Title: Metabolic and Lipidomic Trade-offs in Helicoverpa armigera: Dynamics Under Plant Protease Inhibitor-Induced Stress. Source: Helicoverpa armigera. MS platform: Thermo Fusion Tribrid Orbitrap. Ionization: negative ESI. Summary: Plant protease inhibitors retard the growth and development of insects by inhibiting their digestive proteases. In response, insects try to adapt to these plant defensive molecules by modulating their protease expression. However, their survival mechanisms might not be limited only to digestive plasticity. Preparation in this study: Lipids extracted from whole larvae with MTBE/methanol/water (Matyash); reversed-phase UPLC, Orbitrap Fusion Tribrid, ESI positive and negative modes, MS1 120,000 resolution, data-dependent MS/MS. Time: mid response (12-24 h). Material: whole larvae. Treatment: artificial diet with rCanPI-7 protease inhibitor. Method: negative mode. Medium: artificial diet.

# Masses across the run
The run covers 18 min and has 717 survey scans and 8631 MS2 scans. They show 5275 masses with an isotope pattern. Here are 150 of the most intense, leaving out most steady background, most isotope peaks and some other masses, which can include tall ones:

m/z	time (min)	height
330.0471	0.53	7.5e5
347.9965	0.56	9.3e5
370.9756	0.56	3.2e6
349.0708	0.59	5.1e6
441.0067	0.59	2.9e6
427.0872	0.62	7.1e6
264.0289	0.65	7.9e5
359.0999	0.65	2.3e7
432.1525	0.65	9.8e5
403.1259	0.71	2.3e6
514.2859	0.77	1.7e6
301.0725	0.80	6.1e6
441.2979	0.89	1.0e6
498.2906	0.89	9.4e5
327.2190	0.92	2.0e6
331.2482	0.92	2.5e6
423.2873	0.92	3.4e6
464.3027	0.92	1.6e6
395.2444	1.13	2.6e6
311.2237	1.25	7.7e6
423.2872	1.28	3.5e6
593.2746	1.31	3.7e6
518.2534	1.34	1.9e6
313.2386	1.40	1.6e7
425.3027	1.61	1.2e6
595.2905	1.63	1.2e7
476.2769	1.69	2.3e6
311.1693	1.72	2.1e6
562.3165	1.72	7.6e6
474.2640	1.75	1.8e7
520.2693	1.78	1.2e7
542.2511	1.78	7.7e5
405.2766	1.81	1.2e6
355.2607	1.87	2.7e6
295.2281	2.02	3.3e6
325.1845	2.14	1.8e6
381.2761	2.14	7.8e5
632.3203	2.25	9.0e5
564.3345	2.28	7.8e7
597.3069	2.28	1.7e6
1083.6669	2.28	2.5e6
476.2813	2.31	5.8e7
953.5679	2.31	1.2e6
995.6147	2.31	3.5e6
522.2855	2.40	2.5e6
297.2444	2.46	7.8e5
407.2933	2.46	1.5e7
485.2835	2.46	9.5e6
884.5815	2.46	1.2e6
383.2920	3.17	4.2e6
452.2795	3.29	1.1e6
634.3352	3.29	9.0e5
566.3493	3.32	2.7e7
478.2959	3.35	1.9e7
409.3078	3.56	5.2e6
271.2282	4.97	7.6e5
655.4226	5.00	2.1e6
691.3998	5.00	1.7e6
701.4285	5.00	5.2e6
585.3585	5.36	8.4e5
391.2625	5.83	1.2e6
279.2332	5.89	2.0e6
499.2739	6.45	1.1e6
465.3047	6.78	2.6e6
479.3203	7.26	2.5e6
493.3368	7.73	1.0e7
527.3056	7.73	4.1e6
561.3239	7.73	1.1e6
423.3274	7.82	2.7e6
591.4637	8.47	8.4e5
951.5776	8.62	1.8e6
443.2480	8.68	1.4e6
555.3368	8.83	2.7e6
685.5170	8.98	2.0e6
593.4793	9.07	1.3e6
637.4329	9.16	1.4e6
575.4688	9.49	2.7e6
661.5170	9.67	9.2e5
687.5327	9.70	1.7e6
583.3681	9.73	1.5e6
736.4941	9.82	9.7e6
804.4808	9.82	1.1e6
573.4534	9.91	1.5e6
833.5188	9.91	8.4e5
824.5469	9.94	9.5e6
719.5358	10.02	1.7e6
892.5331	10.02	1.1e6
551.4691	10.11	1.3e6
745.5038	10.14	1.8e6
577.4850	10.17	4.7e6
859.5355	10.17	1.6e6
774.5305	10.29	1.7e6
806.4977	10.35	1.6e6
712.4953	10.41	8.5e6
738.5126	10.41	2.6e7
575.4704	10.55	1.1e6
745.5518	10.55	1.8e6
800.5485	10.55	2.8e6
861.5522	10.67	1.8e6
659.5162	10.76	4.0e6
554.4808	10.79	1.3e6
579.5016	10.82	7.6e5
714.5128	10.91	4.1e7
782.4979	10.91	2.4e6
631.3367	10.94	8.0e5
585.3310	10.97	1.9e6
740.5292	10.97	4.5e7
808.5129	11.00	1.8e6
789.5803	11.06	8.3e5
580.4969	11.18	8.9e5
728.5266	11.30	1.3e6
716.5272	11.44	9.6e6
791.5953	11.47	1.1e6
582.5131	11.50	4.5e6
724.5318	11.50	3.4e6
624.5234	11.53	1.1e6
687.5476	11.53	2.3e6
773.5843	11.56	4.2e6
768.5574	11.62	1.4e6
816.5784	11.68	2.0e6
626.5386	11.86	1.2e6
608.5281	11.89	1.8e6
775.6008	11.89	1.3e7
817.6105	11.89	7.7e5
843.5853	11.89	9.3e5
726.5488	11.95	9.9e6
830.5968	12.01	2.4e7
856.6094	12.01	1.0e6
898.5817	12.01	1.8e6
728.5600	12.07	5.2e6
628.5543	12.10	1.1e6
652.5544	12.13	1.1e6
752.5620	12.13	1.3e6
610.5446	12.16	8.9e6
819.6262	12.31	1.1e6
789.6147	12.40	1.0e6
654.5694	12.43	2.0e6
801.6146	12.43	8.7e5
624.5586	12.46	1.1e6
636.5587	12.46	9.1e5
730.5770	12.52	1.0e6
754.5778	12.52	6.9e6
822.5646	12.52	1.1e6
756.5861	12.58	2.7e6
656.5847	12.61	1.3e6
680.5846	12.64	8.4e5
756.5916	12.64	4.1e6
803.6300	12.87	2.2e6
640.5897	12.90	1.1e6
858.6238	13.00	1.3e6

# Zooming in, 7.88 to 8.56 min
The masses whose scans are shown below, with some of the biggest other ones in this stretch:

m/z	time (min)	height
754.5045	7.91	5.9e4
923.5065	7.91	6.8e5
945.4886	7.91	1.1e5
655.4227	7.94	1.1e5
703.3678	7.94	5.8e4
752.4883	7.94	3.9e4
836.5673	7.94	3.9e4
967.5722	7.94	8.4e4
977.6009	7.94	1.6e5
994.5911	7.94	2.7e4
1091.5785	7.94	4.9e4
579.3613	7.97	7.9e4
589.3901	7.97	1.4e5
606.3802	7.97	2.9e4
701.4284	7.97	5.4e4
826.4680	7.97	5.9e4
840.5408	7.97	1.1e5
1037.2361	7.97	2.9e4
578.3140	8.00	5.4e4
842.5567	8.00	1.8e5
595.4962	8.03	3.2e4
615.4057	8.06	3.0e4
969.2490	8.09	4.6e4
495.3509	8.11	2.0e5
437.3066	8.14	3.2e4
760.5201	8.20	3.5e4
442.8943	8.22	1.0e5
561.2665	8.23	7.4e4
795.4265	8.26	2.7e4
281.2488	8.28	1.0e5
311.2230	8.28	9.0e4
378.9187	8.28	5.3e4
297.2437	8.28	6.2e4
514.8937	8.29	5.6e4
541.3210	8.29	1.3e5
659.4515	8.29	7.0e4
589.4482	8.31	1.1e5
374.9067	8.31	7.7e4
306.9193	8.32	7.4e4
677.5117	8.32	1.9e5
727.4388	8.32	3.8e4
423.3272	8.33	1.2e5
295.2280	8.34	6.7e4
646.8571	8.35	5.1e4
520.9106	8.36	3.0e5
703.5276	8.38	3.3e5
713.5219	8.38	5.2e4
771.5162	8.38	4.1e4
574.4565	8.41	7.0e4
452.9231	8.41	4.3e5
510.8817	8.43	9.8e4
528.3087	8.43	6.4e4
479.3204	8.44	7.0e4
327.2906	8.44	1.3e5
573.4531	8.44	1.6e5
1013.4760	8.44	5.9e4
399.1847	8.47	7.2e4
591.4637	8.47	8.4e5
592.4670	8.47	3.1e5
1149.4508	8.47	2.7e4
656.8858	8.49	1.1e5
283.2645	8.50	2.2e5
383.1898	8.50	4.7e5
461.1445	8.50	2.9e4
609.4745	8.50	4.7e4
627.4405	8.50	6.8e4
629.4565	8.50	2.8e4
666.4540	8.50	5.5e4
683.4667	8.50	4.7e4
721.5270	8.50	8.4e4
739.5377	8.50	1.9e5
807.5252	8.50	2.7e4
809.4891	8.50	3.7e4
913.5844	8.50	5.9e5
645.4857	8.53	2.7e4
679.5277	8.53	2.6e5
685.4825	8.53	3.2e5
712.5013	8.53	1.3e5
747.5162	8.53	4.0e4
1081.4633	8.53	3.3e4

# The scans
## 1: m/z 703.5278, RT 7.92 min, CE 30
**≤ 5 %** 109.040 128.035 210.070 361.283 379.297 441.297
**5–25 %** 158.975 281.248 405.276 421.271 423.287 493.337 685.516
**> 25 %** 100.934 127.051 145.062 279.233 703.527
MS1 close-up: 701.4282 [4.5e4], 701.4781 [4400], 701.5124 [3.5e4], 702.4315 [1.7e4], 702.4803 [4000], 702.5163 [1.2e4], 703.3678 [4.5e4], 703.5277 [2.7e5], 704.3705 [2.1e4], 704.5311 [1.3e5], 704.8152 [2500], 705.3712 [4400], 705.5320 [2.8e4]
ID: Best ion formula, uncertain: C41H71N2O7-.
Assigned peaks: 703.527 = C41H71N2O7- (precursor); 685.516 = C41H69N2O6-; 441.297 = C23H41N2O6-; 423.287 = C23H39N2O5-; 421.271 = C23H37N2O5-; 405.276 = C23H37N2O4-; 379.297 = C22H39N2O3-; 281.248 = C18H33O2-; 279.233 = C18H31O2-; 145.062 = C5H9N2O3-; 128.035 = C5H6NO3-; 127.051 = C5H7N2O2-; 109.040 = C5H5N2O-

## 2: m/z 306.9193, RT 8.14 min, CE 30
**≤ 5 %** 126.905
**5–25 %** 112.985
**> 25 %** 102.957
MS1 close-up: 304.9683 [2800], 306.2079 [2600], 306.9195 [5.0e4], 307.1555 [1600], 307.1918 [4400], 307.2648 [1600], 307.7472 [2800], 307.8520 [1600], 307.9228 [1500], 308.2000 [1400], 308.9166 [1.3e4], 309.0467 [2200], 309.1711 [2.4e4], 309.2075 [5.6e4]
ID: Reads as inorganic or metal-containing ion.

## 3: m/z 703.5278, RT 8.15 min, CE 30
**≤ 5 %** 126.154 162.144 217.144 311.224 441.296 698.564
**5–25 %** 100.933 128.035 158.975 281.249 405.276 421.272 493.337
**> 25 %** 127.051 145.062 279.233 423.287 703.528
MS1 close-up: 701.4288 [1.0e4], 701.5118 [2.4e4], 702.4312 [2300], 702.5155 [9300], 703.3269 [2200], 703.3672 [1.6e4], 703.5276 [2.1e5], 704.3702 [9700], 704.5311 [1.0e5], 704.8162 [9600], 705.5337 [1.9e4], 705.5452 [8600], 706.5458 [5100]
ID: Best ion formula, uncertain: C41H71N2O7-.
Assigned peaks: 703.528 = C41H71N2O7- (precursor); 441.296 = C23H41N2O6-; 423.287 = C23H39N2O5-; 421.272 = C23H37N2O5-; 405.276 = C23H37N2O4-; 311.224 = C18H31O4-; 281.249 = C18H33O2-; 279.233 = C18H31O2-; 217.144 = C11H21O4-; 145.062 = C5H9N2O3-; 128.035 = C5H6NO3-; 127.051 = C5H7N2O2-

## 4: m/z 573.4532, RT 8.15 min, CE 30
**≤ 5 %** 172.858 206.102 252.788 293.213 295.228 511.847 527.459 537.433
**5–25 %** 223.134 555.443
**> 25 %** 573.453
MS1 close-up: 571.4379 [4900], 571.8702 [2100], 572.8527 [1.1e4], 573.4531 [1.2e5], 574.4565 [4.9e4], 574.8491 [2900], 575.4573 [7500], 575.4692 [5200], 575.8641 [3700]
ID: Best ion formula, uncertain: C36H61O5-.
Assigned peaks: 573.453 = C36H61O5- (precursor); 555.443 = C36H59O4-; 537.433 = C36H57O3-; 295.228 = C18H31O3-; 293.213 = C18H29O3-; 223.134 = C13H19O3-

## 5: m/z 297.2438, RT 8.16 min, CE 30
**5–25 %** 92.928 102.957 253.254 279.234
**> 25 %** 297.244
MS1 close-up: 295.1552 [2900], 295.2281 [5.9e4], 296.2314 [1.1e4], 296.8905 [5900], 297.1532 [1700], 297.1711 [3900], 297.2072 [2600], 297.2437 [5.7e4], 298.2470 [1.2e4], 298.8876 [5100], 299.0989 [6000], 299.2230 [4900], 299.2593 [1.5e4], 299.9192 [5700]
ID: Best ion formula, uncertain: C18H33O3-.

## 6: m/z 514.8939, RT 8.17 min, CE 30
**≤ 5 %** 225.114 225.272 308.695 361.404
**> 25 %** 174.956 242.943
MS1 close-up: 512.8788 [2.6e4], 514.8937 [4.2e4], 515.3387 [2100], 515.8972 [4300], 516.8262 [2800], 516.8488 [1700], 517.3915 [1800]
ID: Reads as inorganic or metal-containing ion.

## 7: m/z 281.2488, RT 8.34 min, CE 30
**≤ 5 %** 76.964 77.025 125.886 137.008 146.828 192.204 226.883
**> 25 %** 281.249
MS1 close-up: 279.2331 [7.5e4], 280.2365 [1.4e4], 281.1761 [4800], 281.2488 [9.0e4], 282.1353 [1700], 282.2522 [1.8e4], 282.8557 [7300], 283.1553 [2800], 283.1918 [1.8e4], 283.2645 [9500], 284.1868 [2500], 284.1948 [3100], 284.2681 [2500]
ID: Best ion formula, uncertain: C18H33O2-.

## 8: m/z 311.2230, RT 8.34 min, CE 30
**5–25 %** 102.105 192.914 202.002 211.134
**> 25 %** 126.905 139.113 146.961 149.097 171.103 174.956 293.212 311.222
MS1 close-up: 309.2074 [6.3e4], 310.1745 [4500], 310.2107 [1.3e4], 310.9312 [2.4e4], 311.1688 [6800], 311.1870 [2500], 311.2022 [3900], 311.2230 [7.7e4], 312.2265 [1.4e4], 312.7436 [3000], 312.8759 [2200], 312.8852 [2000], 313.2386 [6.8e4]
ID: Best ion formula, uncertain: C18H31O4-.

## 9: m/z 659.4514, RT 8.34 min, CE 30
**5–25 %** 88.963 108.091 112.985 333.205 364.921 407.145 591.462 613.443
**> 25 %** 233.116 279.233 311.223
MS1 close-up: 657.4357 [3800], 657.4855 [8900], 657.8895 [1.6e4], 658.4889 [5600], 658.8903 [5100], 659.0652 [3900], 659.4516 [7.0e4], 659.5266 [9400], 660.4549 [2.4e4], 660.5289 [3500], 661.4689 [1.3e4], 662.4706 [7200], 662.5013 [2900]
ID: Best ion formula, uncertain: C37H64NaO8-. Another ion of the same compound would help confirm this.
Assigned peaks: 613.443 = C36H62NaO6-; 333.205 = C18H30NaO4-; 311.223 = C18H31O4-; 279.233 = C18H31O2-; 233.116 = C12H18NaO3-; 112.985 = C2H2NaO4-

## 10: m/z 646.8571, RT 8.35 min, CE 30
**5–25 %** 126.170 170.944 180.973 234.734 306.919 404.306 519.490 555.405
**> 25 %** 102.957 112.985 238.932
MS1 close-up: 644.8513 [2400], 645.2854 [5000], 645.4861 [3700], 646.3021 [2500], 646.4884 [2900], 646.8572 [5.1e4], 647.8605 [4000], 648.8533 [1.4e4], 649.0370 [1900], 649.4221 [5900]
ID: Reads as inorganic or metal-containing ion.

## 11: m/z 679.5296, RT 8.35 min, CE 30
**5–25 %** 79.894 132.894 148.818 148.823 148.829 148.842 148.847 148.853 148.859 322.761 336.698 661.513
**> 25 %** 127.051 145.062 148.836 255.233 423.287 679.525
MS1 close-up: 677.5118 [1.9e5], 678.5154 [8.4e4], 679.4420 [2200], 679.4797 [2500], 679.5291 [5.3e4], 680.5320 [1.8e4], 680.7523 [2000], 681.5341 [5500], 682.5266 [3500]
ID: Best ion formula, uncertain: C39H71N2O7-. This scan alone may not settle the call.

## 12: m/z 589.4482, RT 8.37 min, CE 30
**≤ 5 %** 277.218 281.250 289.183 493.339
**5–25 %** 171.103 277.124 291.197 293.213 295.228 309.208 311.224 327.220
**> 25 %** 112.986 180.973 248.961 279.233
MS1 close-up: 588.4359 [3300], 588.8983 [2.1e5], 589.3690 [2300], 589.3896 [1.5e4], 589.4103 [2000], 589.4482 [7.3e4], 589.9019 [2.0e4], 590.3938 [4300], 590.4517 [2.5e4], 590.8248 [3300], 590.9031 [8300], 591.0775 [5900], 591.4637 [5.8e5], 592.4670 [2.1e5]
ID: Likely formula C34H64O6 ([M+Na-2H]-, ion C34H62NaO6-). Another ion of the same compound would help confirm this. The spectrum may be mixed.
Assigned peaks: 311.224 = C18H31O4-; 309.208 = C18H29O4-; 295.228 = C18H31O3-; 293.213 = C18H29O3-; 291.197 = C18H27O3-; 281.250 = C18H33O2-; 279.233 = C18H31O2-; 277.218 = C18H29O2-; 171.103 = C9H15O3-; 112.986 = C2H2NaO4-

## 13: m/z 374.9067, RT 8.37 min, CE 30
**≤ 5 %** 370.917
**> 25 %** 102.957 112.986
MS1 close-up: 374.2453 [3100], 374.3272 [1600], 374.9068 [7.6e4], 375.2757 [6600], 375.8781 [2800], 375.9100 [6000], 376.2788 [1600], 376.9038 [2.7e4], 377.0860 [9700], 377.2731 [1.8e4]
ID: Reads as inorganic or metal-containing ion.

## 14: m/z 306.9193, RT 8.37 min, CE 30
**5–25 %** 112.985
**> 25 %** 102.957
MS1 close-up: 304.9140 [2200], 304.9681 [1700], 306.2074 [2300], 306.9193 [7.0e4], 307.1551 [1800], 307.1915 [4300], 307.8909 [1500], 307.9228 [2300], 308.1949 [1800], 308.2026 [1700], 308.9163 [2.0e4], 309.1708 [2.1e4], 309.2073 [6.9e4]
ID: Reads as inorganic or metal-containing ion.

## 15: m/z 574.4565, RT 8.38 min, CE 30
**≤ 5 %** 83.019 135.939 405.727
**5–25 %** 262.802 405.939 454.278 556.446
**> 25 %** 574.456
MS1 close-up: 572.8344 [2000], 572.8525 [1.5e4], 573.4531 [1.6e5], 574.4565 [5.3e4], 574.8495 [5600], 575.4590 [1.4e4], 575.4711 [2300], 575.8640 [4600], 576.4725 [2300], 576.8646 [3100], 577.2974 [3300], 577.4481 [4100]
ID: Best ion formula, uncertain: C36H61O5-. What was isolated is the M+1 isotope of that ion.

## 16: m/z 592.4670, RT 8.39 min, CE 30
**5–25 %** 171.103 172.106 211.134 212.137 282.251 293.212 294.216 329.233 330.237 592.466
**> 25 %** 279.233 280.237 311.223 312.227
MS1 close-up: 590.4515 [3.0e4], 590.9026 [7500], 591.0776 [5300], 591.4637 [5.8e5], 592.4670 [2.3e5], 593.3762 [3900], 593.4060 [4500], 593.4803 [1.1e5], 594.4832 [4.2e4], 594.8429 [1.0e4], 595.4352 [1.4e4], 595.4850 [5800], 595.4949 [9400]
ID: Ion formula C36H63O6-; adduct and structure open. What was isolated is the M+1 isotope of that ion.

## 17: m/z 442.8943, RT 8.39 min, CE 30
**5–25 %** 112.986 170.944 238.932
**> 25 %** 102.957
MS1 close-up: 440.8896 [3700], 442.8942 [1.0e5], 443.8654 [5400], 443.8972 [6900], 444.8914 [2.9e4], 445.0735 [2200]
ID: Reads as inorganic or metal-containing ion.

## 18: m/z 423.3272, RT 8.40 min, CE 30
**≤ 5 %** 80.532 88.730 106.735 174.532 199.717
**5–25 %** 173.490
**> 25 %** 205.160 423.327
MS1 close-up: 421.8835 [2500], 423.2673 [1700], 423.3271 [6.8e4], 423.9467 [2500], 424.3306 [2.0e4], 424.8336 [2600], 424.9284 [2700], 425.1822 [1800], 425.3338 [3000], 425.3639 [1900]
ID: Ion formula C29H43O2-; adduct and structure open. Likely class: Benzene and substituted derivatives. This scan alone may not settle the call.
Ranked candidates for C29H44O2 [M-H]-: Antioxidant 702, CC(C)(C)c1cc(Cc2cc(C(C)(C)C)c(O)c(C(C)(C)C)c2)cc(C(C)(C)C)c1O 47%; CC(C)(C)CC(C)(C)c1ccc(O)c(Cc2cc(C(C)(C)CC(C)(C)C)ccc2O)c1 5%; CC(C)(C)c1cc(Cc2cc(C(C)(C)C)cc(C(C)(C)C)c2O)c(O)c(C(C)(C)C)c1 5%; none of these 43%
Assigned peaks: 423.327 = C29H43O2- (precursor); 205.160 = C14H21O-

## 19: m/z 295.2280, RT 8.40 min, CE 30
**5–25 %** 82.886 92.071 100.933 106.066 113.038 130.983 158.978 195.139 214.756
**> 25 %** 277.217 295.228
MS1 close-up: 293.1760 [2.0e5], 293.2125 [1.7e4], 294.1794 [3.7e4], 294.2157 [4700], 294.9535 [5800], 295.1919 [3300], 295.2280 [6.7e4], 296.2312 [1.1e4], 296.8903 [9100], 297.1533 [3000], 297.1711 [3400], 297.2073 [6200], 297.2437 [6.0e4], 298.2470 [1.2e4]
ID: Ion formula C18H31O3-; adduct and structure open. May be an in-source fragment.

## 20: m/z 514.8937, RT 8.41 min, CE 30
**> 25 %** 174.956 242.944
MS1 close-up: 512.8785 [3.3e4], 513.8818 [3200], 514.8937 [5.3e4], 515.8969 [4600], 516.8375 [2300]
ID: Reads as inorganic or metal-containing ion.

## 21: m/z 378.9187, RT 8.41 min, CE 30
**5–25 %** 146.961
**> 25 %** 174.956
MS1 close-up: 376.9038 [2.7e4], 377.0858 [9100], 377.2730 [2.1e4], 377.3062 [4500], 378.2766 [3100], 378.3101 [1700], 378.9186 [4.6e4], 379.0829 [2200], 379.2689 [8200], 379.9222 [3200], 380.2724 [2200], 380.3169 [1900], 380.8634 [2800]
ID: Reads as inorganic or metal-containing ion.

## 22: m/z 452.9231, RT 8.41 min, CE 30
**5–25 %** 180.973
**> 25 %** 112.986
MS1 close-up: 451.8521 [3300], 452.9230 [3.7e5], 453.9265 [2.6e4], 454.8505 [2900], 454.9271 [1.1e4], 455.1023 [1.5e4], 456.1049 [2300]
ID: Reads as salt cluster ion (C7H7O14Na6-).

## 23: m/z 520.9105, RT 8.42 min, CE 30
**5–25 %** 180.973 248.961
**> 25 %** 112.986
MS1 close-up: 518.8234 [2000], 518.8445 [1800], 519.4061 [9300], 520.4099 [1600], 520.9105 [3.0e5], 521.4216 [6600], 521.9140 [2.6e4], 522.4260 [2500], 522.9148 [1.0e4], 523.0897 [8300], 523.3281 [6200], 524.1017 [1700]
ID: Reads as inorganic or metal-containing ion.

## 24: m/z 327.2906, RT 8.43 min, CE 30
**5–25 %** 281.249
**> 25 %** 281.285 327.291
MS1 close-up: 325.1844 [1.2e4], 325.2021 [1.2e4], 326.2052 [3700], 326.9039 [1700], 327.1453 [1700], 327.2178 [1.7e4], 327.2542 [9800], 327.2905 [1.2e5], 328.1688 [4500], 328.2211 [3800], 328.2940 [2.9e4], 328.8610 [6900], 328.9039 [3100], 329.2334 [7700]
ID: Ion formula C20H39O3-; adduct and structure open.
Assigned peaks: 327.291 = C20H39O3- (precursor); 281.285 = C19H37O-; 281.249 = C18H33O2-

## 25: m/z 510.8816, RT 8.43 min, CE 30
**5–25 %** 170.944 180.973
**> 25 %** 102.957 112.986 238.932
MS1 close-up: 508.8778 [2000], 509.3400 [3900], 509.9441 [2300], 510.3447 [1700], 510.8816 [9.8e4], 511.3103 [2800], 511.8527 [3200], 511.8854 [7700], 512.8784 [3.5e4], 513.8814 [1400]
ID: Reads as inorganic or metal-containing ion.

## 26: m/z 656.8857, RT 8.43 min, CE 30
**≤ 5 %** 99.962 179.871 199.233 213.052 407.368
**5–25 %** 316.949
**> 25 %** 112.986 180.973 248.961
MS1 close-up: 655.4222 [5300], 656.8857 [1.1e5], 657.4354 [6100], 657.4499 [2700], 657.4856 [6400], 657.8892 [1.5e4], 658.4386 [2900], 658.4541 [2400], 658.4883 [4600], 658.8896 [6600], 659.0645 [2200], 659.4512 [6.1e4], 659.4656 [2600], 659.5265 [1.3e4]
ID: Reads as inorganic or metal-containing ion.

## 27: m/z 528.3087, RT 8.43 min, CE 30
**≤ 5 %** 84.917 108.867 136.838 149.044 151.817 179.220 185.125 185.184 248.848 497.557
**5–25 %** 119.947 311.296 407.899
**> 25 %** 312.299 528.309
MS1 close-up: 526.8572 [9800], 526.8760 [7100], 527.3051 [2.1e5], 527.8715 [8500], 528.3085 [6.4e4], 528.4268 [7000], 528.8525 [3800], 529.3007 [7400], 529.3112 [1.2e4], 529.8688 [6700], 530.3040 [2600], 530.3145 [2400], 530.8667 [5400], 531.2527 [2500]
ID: Best ion formula, uncertain: C28H47O7S-. What was isolated is the M+1 isotope of that ion.

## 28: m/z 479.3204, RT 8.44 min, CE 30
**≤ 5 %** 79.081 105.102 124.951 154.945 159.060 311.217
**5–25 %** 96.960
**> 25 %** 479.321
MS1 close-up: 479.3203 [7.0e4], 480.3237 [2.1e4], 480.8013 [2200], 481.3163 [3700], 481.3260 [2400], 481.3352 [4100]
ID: [M-H]- of C28H48O4S; a weak lead is CC(C)C(C)CCC(C)C1CCC2C3CC=C4CC(OS(=O)(=O)O)CCC4(C)C3CCC12C or something close to it.

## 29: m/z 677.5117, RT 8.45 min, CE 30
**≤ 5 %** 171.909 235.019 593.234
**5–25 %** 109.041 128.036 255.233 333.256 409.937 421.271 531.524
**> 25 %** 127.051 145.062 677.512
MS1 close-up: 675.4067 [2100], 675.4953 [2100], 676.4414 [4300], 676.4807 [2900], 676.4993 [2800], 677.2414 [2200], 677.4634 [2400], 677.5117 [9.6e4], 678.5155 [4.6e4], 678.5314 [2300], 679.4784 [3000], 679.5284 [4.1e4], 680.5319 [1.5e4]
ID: Best ion formula, uncertain: C39H69N2O7-. Likely class: Carboxylic acids and derivatives.
Assigned peaks: 677.512 = C39H69N2O7- (precursor); 531.524 = C35H67N2O-; 421.271 = C23H37N2O5-; 333.256 = C20H33N2O2-; 255.233 = C16H31O2-; 145.062 = C5H9N2O3-; 128.036 = C5H6NO3-; 127.051 = C5H7N2O2-; 109.041 = C5H5N2O-

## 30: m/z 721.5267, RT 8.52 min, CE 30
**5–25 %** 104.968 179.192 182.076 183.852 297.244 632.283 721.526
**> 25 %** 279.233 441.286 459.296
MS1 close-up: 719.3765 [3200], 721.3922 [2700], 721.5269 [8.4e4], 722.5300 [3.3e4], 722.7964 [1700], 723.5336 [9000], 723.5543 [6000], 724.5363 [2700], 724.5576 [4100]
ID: Best ion formula, uncertain: C42H73O9-.
Assigned peaks: 721.526 = C42H73O9- (precursor); 459.296 = C24H43O8-; 441.286 = C24H41O7-; 297.244 = C18H33O3-; 279.233 = C18H31O2-

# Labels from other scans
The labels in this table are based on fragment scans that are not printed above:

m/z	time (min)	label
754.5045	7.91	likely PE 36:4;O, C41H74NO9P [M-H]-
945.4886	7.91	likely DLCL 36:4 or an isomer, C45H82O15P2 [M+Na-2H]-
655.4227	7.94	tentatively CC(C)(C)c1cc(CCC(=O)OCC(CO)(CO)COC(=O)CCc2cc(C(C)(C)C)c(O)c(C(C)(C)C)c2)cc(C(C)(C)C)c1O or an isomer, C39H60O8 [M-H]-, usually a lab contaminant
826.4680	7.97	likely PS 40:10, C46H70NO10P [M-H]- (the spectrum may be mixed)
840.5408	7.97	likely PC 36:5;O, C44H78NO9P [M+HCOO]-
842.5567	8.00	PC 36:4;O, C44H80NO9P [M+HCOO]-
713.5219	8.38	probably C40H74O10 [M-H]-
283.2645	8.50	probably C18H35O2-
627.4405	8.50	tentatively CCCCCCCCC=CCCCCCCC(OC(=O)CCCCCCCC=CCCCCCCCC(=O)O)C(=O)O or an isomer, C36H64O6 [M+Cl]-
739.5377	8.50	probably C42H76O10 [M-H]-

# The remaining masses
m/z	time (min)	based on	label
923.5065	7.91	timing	probably [M-H]- of the molecule that gives 945.4886 (likely DLCL 36:4 or an isomer)
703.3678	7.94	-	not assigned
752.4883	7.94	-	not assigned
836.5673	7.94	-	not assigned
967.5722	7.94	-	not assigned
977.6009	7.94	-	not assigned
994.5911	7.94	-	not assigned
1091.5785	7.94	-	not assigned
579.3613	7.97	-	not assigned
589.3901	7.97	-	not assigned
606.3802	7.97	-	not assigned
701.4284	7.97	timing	probably [M+HCOO]- of the molecule that gives 655.4227 (C39H60O8), usually a lab contaminant
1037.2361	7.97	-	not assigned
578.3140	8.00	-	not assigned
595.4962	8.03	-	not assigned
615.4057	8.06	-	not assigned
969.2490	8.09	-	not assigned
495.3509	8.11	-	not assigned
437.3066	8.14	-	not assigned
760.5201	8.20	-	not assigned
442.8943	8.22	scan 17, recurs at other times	probably an inorganic or metal-containing ion (perhaps background, or a peak's tail)
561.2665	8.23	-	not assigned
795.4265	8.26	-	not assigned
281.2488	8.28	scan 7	tentatively C18H33O2-
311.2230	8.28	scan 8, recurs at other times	tentatively C18H31O4- (perhaps background, or a peak's tail)
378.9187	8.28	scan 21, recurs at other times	probably an inorganic or metal-containing ion (perhaps background, or a peak's tail)
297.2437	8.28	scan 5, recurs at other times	tentatively C18H33O3- (perhaps background, or a peak's tail)
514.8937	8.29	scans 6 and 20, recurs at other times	probably an inorganic or metal-containing ion (perhaps background, or a peak's tail)
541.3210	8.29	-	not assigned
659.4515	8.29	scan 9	tentatively C37H64NaO8-
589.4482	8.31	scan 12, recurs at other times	probably C34H64O6 [M+Na-2H]- (the spectrum may be mixed) (perhaps background, or a peak's tail)
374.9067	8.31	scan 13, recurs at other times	probably an inorganic or metal-containing ion (perhaps background, or a peak's tail)
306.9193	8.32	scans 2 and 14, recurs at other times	probably an inorganic or metal-containing ion (perhaps background, or a peak's tail)
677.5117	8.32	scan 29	tentatively C39H69N2O7-
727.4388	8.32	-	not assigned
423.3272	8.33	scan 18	probably C29H43O2-
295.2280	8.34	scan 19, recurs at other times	probably C18H31O3- (perhaps background, or a peak's tail)
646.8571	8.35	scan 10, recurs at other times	probably an inorganic or metal-containing ion (perhaps background, or a peak's tail)
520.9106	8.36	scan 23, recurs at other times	probably an inorganic or metal-containing ion (perhaps background, or a peak's tail)
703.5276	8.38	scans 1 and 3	tentatively C41H71N2O7-
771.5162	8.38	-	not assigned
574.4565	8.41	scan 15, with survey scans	probably an isotope peak of 573.4531
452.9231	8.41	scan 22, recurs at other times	probably a salt cluster ion (perhaps background, or a peak's tail)
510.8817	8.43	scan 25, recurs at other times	probably an inorganic or metal-containing ion (perhaps background, or a peak's tail)
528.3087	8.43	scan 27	perhaps an isotope peak of C28H47O7S-
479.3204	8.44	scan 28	tentatively CC(C)C(C)CCC(C)C1CCC2C3CC=C4CC(OS(=O)(=O)O)CCC4(C)C3CCC12C or an isomer, C28H48O4S [M-H]-
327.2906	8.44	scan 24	C20H39O3-
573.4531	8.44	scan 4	tentatively C36H61O5-
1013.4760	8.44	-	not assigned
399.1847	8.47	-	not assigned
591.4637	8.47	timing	probably [M-H]- of the molecule that gives 627.4405 (C36H64O6)
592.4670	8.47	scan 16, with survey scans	probably an isotope peak of 591.4637
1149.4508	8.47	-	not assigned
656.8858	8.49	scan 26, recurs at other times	probably an inorganic or metal-containing ion (perhaps background, or a peak's tail)
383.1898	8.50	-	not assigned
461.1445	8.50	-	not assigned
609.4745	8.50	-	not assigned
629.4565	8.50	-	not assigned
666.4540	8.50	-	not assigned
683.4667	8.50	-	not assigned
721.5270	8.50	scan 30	tentatively C42H73O9-
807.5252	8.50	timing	probably [M-H+HCOONa]- of the molecule that gives 739.5377 (C42H76O10)
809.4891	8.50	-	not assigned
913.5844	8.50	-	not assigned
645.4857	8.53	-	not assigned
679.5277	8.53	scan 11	tentatively C39H71N2O7-
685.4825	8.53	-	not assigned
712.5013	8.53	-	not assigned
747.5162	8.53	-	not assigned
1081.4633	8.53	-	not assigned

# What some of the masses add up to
- At 7.91 min, 2 masses probably come from one molecule, likely DLCL 36:4 or an isomer (C45H82O15P2): 945.4886 [M+Na-2H]- and 923.5065 [M-H]-.
- At 7.94 min, 2 masses probably come from one molecule, tentatively CC(C)(C)c1cc(CCC(=O)OCC(CO)(CO)COC(=O)CCc2cc(C(C)(C)C)c(O)c(C(C)(C)C)c2)cc(C(C)(C)C)c1O or an isomer (C39H60O8), usually a lab contaminant: 655.4227 [M-H]- and 701.4284 [M+HCOO]-.
- At 8.50 min, 2 masses probably come from one molecule, tentatively CCCCCCCCC=CCCCCCCC(OC(=O)CCCCCCCC=CCCCCCCCC(=O)O)C(=O)O or an isomer (C36H64O6): 627.4405 [M+Cl]- and 591.4637 [M-H]-.
- At 8.50 min, 2 masses probably come from one molecule, C42H76O10: 739.5377 [M-H]- and 807.5252 [M-H+HCOONa]-.